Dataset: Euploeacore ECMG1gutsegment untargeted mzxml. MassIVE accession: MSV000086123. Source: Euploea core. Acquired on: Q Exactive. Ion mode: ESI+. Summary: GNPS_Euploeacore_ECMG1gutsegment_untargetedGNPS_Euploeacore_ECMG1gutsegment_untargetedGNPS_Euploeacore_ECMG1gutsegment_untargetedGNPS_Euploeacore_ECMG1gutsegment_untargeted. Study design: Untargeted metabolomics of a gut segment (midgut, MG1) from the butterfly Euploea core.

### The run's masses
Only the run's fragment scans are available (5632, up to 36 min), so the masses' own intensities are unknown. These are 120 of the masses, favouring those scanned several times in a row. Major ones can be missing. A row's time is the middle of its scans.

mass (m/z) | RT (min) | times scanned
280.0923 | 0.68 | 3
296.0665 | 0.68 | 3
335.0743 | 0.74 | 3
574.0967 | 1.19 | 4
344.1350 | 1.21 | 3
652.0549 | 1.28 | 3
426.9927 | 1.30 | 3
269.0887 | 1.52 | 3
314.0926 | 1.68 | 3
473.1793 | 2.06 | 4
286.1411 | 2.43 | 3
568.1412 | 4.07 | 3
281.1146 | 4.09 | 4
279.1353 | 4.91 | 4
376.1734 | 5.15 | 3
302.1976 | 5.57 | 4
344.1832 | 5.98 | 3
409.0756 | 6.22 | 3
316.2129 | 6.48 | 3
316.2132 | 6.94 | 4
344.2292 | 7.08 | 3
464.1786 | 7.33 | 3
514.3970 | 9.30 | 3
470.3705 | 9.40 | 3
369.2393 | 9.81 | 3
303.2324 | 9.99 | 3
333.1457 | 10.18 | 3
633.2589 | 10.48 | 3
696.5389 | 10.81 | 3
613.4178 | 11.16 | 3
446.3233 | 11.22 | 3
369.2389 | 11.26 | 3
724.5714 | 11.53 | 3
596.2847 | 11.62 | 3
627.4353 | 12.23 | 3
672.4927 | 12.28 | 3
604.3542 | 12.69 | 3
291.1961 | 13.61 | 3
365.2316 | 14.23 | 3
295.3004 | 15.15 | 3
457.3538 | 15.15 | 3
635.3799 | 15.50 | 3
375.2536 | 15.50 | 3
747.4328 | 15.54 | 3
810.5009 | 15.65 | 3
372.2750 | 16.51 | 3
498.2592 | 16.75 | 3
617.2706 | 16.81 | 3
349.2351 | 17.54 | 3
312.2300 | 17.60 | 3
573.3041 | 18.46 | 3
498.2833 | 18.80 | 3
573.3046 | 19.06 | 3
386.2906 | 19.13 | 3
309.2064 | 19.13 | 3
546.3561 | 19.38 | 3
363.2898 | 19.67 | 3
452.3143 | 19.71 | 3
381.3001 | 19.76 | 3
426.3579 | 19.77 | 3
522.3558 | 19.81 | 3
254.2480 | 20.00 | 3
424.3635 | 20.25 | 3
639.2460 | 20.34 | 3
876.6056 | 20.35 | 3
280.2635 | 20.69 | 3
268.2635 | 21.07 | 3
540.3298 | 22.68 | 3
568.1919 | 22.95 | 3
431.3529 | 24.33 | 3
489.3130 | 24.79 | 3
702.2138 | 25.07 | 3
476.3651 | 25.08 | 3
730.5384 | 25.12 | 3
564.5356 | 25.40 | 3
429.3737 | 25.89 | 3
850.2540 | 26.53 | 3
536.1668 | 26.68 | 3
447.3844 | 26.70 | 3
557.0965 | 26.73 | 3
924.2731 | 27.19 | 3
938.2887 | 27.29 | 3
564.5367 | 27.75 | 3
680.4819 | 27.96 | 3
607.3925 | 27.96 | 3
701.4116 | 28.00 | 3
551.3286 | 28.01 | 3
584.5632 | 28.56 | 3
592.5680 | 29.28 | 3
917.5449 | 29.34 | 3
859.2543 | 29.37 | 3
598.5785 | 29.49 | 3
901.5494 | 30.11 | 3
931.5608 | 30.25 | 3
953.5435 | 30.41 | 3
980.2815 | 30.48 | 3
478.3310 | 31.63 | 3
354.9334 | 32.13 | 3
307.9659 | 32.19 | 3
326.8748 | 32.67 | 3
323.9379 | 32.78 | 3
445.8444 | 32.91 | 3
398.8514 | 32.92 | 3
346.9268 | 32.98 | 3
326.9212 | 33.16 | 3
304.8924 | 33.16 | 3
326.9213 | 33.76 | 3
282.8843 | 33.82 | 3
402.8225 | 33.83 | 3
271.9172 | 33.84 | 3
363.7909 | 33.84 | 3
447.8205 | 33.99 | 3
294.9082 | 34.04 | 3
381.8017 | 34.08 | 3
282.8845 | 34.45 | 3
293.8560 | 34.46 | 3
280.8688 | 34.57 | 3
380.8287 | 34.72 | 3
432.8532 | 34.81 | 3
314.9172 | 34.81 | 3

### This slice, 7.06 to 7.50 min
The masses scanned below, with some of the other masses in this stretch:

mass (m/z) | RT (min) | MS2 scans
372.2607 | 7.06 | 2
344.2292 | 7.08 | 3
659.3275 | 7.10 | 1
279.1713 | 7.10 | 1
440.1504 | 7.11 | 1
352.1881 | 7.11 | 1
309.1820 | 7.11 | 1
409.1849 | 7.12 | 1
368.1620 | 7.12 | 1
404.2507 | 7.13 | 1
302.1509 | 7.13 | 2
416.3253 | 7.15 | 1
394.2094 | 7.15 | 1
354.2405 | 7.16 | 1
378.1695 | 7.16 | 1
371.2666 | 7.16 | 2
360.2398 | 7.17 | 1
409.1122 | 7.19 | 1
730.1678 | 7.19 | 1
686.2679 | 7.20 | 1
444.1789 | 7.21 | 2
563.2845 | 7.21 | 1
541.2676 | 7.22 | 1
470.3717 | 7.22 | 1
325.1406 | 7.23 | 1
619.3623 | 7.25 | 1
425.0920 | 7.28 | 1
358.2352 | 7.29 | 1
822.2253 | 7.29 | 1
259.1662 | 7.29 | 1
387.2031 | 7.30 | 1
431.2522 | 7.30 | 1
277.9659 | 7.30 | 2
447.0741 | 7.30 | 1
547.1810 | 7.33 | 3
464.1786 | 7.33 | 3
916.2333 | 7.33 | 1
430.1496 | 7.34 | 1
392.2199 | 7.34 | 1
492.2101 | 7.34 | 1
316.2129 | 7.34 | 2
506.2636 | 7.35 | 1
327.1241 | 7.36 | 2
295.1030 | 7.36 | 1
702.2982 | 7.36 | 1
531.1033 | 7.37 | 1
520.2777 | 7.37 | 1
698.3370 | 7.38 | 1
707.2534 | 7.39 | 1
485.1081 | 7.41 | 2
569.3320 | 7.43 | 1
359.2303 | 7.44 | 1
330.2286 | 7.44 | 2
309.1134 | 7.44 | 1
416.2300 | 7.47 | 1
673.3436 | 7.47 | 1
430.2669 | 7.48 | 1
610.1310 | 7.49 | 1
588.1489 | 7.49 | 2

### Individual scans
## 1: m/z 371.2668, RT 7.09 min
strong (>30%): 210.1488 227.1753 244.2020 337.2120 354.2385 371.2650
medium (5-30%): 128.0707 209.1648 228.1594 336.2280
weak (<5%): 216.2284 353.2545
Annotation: Ion formula C18H35N4O4+; adduct and structure open. Confidence 1.00.
Peaks: 128.0707 = C6H10NO2+; 209.1648 = C12H21N2O+; 210.1488 = C12H20NO2+; 227.1753 = C12H23N2O2+; 228.1594 = C12H22NO3+; 244.2020 = C12H26N3O2+; 336.2280 = C18H30N3O3+; 353.2545 = C18H33N4O3+; 354.2385 = C18H32N3O4+; 371.2650 = C18H35N4O4+ precursor

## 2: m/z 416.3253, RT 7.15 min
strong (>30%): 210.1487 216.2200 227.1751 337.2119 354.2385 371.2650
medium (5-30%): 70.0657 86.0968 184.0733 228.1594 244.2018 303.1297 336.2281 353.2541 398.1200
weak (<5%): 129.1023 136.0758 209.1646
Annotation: Small ions: 86.0968 C5H12N+, 70.0657 C4H8N+. Formula: undetermined. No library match.

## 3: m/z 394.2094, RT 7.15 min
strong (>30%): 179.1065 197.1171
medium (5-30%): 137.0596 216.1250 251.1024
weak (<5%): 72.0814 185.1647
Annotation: C17H32NO9+; most likely C17H28O9 as [M+NH4]+. No structure assigned. Confidence 0.91.
Peaks: 137.0596 = C8H9O2+; 179.1065 = C11H15O2+; 197.1171 = C11H17O3+

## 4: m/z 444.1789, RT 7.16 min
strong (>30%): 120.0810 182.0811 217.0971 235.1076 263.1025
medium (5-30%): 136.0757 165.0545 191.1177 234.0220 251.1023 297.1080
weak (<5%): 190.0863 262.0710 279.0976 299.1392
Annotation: [M+H]+ of C22H25N3O7; probably Asp-Phe-Tyr, NC(CC(=O)O)C(=O)NC(Cc1ccccc1)C(=O)NC(Cc1ccc(O)cc1)C(=O)O or a near isomer. Confidence 0.70.
Peaks: 120.0810 = C8H10N+; 136.0757 = C8H10NO+; 165.0545 = C9H9O3+; 182.0811 = C9H12NO3+; 191.1177 = C11H15N2O+; 217.0971 = C12H13N2O2+; 235.1076 = C12H15N2O3+; 251.1023 = C12H15N2O4+; 262.0710 = C13H12NO5+; 263.1025 = C13H15N2O4+; 297.1080 = C13H17N2O6+

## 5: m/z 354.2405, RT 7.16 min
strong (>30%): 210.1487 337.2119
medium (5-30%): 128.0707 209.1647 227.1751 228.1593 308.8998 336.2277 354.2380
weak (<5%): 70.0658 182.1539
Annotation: Ion formula C18H32N3O4+; adduct and structure open. Confidence 1.00.
Peaks: 128.0707 = C6H10NO2+; 209.1647 = C12H21N2O+; 210.1487 = C12H20NO2+; 227.1751 = C12H23N2O2+; 228.1593 = C12H22NO3+; 336.2277 = C18H30N3O3+; 337.2119 = C18H29N2O4+; 354.2380 = C18H32N3O4+ precursor

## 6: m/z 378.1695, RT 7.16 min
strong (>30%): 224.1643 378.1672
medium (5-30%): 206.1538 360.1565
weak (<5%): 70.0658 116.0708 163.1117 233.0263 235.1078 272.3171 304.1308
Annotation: Small ions: 116.0708 C5H10NO2+. Tentative formulas, best first: C16H29NO7P+ 0.18. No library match.

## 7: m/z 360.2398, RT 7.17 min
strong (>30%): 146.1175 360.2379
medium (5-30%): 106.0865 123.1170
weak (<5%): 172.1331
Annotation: C18H34NO6+; most likely C18H33NO6 as [M+H]+. No structure assigned. Confidence 0.95.
Peaks: 106.0865 = C4H12NO2+; 123.1170 = C9H15+; 146.1175 = C7H16NO2+; 360.2379 = C18H34NO6+ precursor
Candidates for C18H33NO6 [M+H]+, with the chance of each: COC(=O)CCC(=O)OC1CC(C)(C)N(OCC(C)(C)O)C(C)(C)C1 (4%); CC(C)(O)CON1C(C)(C)CC(OC(=O)CCCC(=O)O)CC1(C)C (3%); CC1(C)CC(O)CC(C)(C)N1CCOCCOC(=O)CCCC(=O)O (in silico) (3%); none of these (90%)

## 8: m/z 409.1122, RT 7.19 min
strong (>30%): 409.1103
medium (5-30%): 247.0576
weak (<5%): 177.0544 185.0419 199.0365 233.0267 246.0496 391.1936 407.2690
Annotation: C17H22NaO10+; most likely C17H22O10 as [M+Na]+. No structure assigned. Confidence 0.95.
Peaks: 177.0544 = C10H9O3+; 185.0419 = C6H10NaO5+; 199.0365 = C10H8NaO3+; 233.0267 = C6H10NaO8+; 247.0576 = C11H12NaO5+; 409.1103 = C17H22NaO10+ precursor

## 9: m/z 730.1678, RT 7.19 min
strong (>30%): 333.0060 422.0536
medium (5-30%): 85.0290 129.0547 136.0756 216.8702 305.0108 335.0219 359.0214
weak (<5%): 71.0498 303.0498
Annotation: Small ions: 129.0547 C6H9O3+, 85.0290 C4H5O2+. Formula: undetermined. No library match.

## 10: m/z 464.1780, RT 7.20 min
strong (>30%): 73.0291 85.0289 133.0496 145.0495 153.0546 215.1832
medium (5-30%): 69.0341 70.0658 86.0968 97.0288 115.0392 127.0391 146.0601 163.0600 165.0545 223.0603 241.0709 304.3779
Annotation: Tentatively Gaultherin, COC(=O)c1ccccc1OC1OC(COC2OCC(O)C(O)C2O)C(O)C(O)C1O or a related isomer (C19H26O12, [M+NH4]+). Confidence 0.62. Likely class: Organooxygen compounds.
Peaks: 69.0341 = C4H5O+; 73.0291 = C3H5O2+; 85.0289 = C4H5O2+; 97.0288 = C5H5O2+; 115.0392 = C5H7O3+; 127.0391 = C6H7O3+; 133.0496 = C5H9O4+; 145.0495 = C6H9O4+; 153.0546 = C8H9O3+; 163.0600 = C6H11O5+; 165.0545 = C9H9O3+; 223.0603 = C11H11O5+; 241.0709 = C11H13O6+

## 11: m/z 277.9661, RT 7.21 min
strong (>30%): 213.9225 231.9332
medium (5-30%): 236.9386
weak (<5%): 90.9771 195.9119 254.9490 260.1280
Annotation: Reads as inorganic or metal-containing ion. Confidence 0.80.

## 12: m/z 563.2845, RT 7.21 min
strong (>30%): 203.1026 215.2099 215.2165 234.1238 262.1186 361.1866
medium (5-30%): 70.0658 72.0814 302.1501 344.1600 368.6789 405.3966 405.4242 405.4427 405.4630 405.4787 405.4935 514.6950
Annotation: Small ions: 72.0814 C4H10N+, 70.0658 C4H8N+. Formula: undetermined. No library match.

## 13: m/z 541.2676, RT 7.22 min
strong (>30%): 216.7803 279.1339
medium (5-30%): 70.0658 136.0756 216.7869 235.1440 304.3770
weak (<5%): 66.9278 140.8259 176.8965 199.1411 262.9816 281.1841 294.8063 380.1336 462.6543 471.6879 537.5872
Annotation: Best ion formula, uncertain: C28H37N4O7+. Confidence 0.61.
Peaks: 70.0658 = C4H8N+; 136.0756 = C8H10NO+; 235.1440 = C13H19N2O2+; 279.1339 = C14H19N2O4+

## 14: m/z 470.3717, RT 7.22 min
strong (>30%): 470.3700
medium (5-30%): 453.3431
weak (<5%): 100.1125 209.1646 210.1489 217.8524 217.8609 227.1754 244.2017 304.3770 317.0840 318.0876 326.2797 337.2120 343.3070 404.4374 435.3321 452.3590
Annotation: Small ions: 100.1125 C6H14N+. Formula: undetermined. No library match.

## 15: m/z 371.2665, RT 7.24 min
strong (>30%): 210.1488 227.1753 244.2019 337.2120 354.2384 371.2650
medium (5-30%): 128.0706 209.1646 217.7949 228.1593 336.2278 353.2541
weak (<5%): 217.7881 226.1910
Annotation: Likely N'-[6-[(6-amino-6-oxohexanoyl)amino]hexyl]hexanediamide, NC(=O)CCCCC(=O)NCCCCCCNC(=O)CCCCC(N)=O (C18H34N4O4, [M+H]+). Confidence 0.74.
Peaks: 128.0706 = C6H10NO2+ from *C(=O)CCCCC(N)=O; 209.1646 = C12H21N2O+; 210.1488 = C12H20NO2+; 227.1753 = C12H23N2O2+ from *CCCCCCNC(=O)CCCCC(N)=O; 228.1593 = C12H22NO3+; 244.2019 = C12H26N3O2+ from *NCCCCCCNC(=O)CCCCC(N)=O; 336.2278 = C18H30N3O3+; 353.2541 = C18H33N4O3+; 354.2384 = C18H32N3O4+; 371.2650 = C18H35N4O4+ precursor
Candidates for C18H34N4O4 [M+H]+, with the chance of each: N'-[6-[(6-amino-6-oxohexanoyl)amino]hexyl]hexanediamide, NC(=O)CCCCC(=O)NCCCCCCNC(=O)CCCCC(N)=O (74%); none of these (26%)

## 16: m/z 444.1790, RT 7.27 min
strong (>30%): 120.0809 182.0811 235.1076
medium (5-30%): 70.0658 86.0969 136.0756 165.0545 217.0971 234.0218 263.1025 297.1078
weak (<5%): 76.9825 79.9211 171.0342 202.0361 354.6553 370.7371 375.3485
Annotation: [M+H]+ of C22H25N3O7; probably Asp-Phe-Tyr, NC(CC(=O)O)C(=O)NC(Cc1ccccc1)C(=O)NC(Cc1ccc(O)cc1)C(=O)O or a near isomer. Confidence 0.71.
Peaks: 70.0658 = C4H8N+; 86.0969 = C5H12N+; 120.0809 = C8H10N+; 136.0756 = C8H10NO+; 165.0545 = C9H9O3+; 182.0811 = C9H12NO3+; 217.0971 = C12H13N2O2+; 235.1076 = C12H15N2O3+; 263.1025 = C13H15N2O4+; 297.1078 = C13H17N2O6+

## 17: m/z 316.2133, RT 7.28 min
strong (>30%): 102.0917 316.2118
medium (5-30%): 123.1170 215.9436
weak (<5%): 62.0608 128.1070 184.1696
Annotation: C16H30NO5+; most likely C16H29NO5 as [M+H]+. No structure assigned. Confidence 0.89. Likely class: Fatty Acyls.
Peaks: 62.0608 = C2H8NO+; 102.0917 = C5H12NO+; 123.1170 = C9H15+; 128.1070 = C7H14NO+; 316.2118 = C16H30NO5+ precursor
Candidates for C16H29NO5 [M+H]+, with the chance of each: COC(=O)CCC(=O)OCCN1C(C)(C)CC(O)CC1(C)C (11%); CC1(C)CC(OC(=O)CCCC(=O)O)CC(C)(C)N1CCO (in silico) (3%); COC(=O)CCC(=O)OC1CC(C)(C)N(CCO)C(C)(C)C1 (in silico) (3%); none of these (83%)

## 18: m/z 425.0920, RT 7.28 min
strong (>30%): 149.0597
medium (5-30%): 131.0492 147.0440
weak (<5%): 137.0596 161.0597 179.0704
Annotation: Tentative formulas, best first: C20H17N4O5S+ 0.36. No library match.

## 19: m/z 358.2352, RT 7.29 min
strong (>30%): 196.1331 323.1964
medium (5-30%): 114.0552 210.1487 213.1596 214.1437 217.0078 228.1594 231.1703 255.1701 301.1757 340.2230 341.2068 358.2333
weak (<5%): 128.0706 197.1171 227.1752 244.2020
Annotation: C17H32N3O5+; most likely C17H31N3O5 as [M+H]+. No structure assigned. Confidence 0.91.
Peaks: 114.0552 = C5H8NO2+; 128.0706 = C6H10NO2+; 196.1331 = C11H18NO2+; 210.1487 = C12H20NO2+; 213.1596 = C11H21N2O2+; 214.1437 = C11H20NO3+; 228.1594 = C12H22NO3+; 231.1703 = C11H23N2O3+; 244.2020 = C12H26N3O2+; 255.1701 = C13H23N2O3+; 301.1757 = C14H25N2O5+; 323.1964 = C17H27N2O4+; 340.2230 = C17H30N3O4+; 341.2068 = C17H29N2O5+; 358.2333 = C17H32N3O5+ precursor

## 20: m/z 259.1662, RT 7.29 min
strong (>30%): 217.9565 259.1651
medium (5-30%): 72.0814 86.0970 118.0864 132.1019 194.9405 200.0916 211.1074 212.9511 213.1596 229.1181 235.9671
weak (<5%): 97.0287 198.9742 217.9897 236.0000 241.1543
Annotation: Precursor loses C3H9N to 200.0916. Small ions: 118.0864 C5H12NO2+, 97.0287 C5H5O2+, 86.0970 C5H12N+, 72.0814 C4H10N+. Often a marker: 86.0970 (leucine or isoleucine immonium); isomers are possible. Formula: undetermined. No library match.

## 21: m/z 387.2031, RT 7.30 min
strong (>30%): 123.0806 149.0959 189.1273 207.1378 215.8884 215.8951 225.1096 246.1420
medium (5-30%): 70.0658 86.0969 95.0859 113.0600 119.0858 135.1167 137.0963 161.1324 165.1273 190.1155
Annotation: Small ions: 161.1324 C12H17+, 137.0963 C9H13O+, 135.1167 C10H15+, 123.0806 C8H11O+, 119.0858 C9H11+, 113.0600 C6H9O2+, 95.0859 C7H11+, 86.0969 C5H12N+, 70.0658 C4H8N+. Often a marker: 86.0969 (leucine or isoleucine immonium); isomers are possible. Formula: undetermined. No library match.

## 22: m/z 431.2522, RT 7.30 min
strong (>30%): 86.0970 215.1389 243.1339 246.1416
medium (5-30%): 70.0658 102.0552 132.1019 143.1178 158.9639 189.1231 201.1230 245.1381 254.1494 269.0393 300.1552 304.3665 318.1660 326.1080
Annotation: Small ions: 102.0552 C4H8NO2+, 86.0970 C5H12N+, 70.0658 C4H8N+. Often a marker: 86.0970 (leucine or isoleucine immonium); isomers are possible. Formula: undetermined. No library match.

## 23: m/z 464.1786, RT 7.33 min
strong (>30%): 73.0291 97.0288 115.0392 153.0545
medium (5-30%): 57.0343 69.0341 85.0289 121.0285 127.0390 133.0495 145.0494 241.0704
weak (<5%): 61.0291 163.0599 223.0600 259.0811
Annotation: Gaultherin, C19H26O12, [M+NH4]+, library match (level 2). SMILES COC(=O)c1ccccc1OC1OC(COC2OCC(O)C(O)C2O)C(O)C(O)C1O Stereochemistry is not determined. (Organooxygen compounds).
Peaks: 57.0343 = C3H5O+; 61.0291 = C2H5O2+; 69.0341 = C4H5O+; 73.0291 = C3H5O2+; 85.0289 = C4H5O2+; 97.0288 = C5H5O2+; 115.0392 = C5H7O3+; 121.0285 = C7H5O2+; 127.0390 = C6H7O3+; 133.0495 = C5H9O4+; 145.0494 = C6H9O4+; 153.0545 = C8H9O3+; 163.0599 = C6H11O5+; 223.0600 = C11H11O5+; 241.0704 = C11H13O6+; 259.0811 = C11H15O7+

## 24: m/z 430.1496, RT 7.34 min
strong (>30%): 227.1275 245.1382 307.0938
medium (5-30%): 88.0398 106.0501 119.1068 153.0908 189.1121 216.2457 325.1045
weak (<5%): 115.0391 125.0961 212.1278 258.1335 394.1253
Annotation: Small ions: 119.1068 C6H15O2+, 106.0501 C3H8NO3+, 88.0398 C3H6NO2+. Tentative formulas, best first: C15H29NO11P+ 0.09. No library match.

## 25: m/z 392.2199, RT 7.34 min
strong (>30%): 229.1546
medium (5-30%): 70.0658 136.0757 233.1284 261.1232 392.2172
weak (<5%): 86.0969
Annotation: Tentatively Tyr-Pro-Ile, CCC(C)C(NC(=O)C1CCCN1C(=O)C(N)Cc1ccc(O)cc1)C(=O)O or a related isomer (C20H29N3O5, [M+H]+). Confidence 0.52.
Peaks: 70.0658 = C4H8N+; 136.0757 = C8H10NO+; 229.1546 = C11H21N2O3+; 233.1284 = C13H17N2O2+; 261.1232 = C14H17N2O3+; 392.2172 = C20H30N3O5+ precursor
Candidates for C20H29N3O5 [M+H]+, with the chance of each: Tyr-Pro-Ile, CCC(C)C(NC(=O)C1CCCN1C(=O)C(N)Cc1ccc(O)cc1)C(=O)O (18%); Tyr-Pro-Leu, CC(C)CC(NC(=O)C1CCCN1C(=O)C(N)Cc1ccc(O)cc1)C(=O)O (18%); none of these (64%)

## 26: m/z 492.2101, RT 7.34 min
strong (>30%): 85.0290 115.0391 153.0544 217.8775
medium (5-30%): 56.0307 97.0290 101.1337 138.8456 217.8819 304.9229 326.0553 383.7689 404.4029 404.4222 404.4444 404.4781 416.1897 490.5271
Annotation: Small ions: 115.0391 C5H7O3+, 97.0290 C5H5O2+, 85.0290 C4H5O2+. Formula: undetermined. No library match.

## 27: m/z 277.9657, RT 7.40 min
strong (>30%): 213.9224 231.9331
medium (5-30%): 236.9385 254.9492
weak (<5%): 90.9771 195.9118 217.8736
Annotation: Reads as inorganic or metal-containing ion. Confidence 0.80.

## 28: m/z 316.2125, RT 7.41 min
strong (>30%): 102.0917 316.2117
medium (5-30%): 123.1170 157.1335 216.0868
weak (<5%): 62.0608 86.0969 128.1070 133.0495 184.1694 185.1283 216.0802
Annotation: C16H30NO5+; most likely C16H29NO5 as [M+H]+. No structure assigned. Confidence 0.88.
Peaks: 62.0608 = C2H8NO+; 102.0917 = C5H12NO+; 123.1170 = C9H15+; 128.1070 = C7H14NO+; 184.1694 = C11H22NO+; 216.0868 = C9H14NO5+; 316.2117 = C16H30NO5+ precursor
Candidates for C16H29NO5 [M+H]+, with the chance of each: COC(=O)CCC(=O)OCCN1C(C)(C)CC(O)CC1(C)C (11%); CC1(C)CC(OC(=O)CCCC(=O)O)CC(C)(C)N1CCO (in silico) (3%); COC(=O)CCC(=O)OC1CC(C)(C)N(CCO)C(C)(C)C1 (in silico) (3%); none of these (83%)

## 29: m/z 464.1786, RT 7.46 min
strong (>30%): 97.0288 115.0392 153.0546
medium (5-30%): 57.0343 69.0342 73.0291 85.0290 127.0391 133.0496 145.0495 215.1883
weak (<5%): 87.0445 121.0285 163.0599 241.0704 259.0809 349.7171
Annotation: Ion formula C19H30NO12+; adduct and structure open. Confidence 1.00. Likely class: Organooxygen compounds.
Peaks: 57.0343 = C3H5O+; 69.0342 = C4H5O+; 73.0291 = C3H5O2+; 85.0290 = C4H5O2+; 97.0288 = C5H5O2+; 115.0392 = C5H7O3+; 121.0285 = C7H5O2+; 127.0391 = C6H7O3+; 133.0496 = C5H9O4+; 145.0495 = C6H9O4+; 153.0546 = C8H9O3+; 241.0704 = C11H13O6+

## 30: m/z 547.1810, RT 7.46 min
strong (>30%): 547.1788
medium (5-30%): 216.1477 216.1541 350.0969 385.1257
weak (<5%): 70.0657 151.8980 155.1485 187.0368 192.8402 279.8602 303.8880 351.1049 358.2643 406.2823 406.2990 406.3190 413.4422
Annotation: Small ions: 70.0657 C4H8N+. Formula: undetermined. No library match.

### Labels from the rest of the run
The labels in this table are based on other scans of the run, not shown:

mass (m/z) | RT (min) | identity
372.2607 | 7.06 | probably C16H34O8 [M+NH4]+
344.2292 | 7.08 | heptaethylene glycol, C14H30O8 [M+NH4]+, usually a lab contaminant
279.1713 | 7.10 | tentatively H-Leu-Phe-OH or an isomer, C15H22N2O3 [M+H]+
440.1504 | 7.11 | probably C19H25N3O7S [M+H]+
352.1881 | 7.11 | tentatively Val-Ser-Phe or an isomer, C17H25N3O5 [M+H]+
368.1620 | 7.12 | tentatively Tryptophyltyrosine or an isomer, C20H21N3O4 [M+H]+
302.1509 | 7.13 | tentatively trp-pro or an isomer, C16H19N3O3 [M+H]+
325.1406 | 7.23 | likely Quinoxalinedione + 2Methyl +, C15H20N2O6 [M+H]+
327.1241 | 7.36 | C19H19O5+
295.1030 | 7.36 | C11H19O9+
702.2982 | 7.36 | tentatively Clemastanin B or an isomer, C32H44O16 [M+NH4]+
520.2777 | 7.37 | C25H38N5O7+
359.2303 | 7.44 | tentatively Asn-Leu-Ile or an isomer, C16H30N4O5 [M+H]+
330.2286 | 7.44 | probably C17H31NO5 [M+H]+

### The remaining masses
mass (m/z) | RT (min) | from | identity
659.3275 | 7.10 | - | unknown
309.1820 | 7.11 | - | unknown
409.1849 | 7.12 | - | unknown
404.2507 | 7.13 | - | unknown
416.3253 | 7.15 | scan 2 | unknown
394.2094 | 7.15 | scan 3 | probably C17H28O9 [M+NH4]+
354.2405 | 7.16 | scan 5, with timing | probably [M+H-NH3]+ of the molecule that gives 371.2666 (C18H34N4O4), usually a lab contaminant
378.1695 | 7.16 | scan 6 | unknown
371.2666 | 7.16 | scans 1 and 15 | likely N'-[6-[(6-amino-6-oxohexanoyl)amino]hexyl]hexanediamide, C18H34N4O4 [M+H]+, usually a lab contaminant
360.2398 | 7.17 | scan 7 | probably C18H33NO6 [M+H]+
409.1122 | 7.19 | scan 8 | probably C17H22O10 [M+Na]+
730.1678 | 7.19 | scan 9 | unknown
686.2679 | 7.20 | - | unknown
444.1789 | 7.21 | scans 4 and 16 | likely Asp-Phe-Tyr or an isomer, C22H25N3O7 [M+H]+
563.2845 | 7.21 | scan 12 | unknown
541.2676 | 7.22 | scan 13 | tentatively C28H37N4O7+
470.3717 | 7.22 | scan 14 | unknown
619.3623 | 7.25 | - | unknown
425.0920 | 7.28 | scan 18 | unknown
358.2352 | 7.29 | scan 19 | probably C17H31N3O5 [M+H]+
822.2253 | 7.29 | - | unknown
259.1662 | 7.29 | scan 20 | unknown
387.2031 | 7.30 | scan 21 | unknown
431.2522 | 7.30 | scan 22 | unknown
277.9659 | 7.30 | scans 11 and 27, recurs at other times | probably an inorganic or metal-containing ion (perhaps background, or a peak's tail)
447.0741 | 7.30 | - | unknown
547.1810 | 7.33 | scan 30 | unknown
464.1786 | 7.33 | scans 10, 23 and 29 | putatively Gaultherin or an isomer, C19H26O12 [M+NH4]+
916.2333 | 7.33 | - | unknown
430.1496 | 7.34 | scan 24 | unknown
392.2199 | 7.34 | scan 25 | tentatively Tyr-Pro-Ile or an isomer, C20H29N3O5 [M+H]+
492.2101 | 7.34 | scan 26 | unknown
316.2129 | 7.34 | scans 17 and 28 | probably C16H29NO5 [M+H]+
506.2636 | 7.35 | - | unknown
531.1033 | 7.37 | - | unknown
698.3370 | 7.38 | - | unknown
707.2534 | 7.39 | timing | probably [M+Na]+ of the molecule that gives 702.2982 (tentatively Clemastanin B or an isomer)
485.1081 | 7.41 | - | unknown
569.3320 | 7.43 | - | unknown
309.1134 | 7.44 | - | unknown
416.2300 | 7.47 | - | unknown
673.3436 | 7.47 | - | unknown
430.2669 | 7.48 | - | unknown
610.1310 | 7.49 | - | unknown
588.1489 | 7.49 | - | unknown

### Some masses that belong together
- At 7.16 min, 2 masses probably come from one molecule, likely N'-[6-[(6-amino-6-oxohexanoyl)amino]hexyl]hexanediamide (C18H34N4O4), usually a lab contaminant: 371.2666 [M+H]+ and 354.2405 [M+H-NH3]+.
- At 7.36 min, 2 masses probably come from one molecule, tentatively Clemastanin B or an isomer (C32H44O16): 702.2982 [M+NH4]+ and 707.2534 [M+Na]+.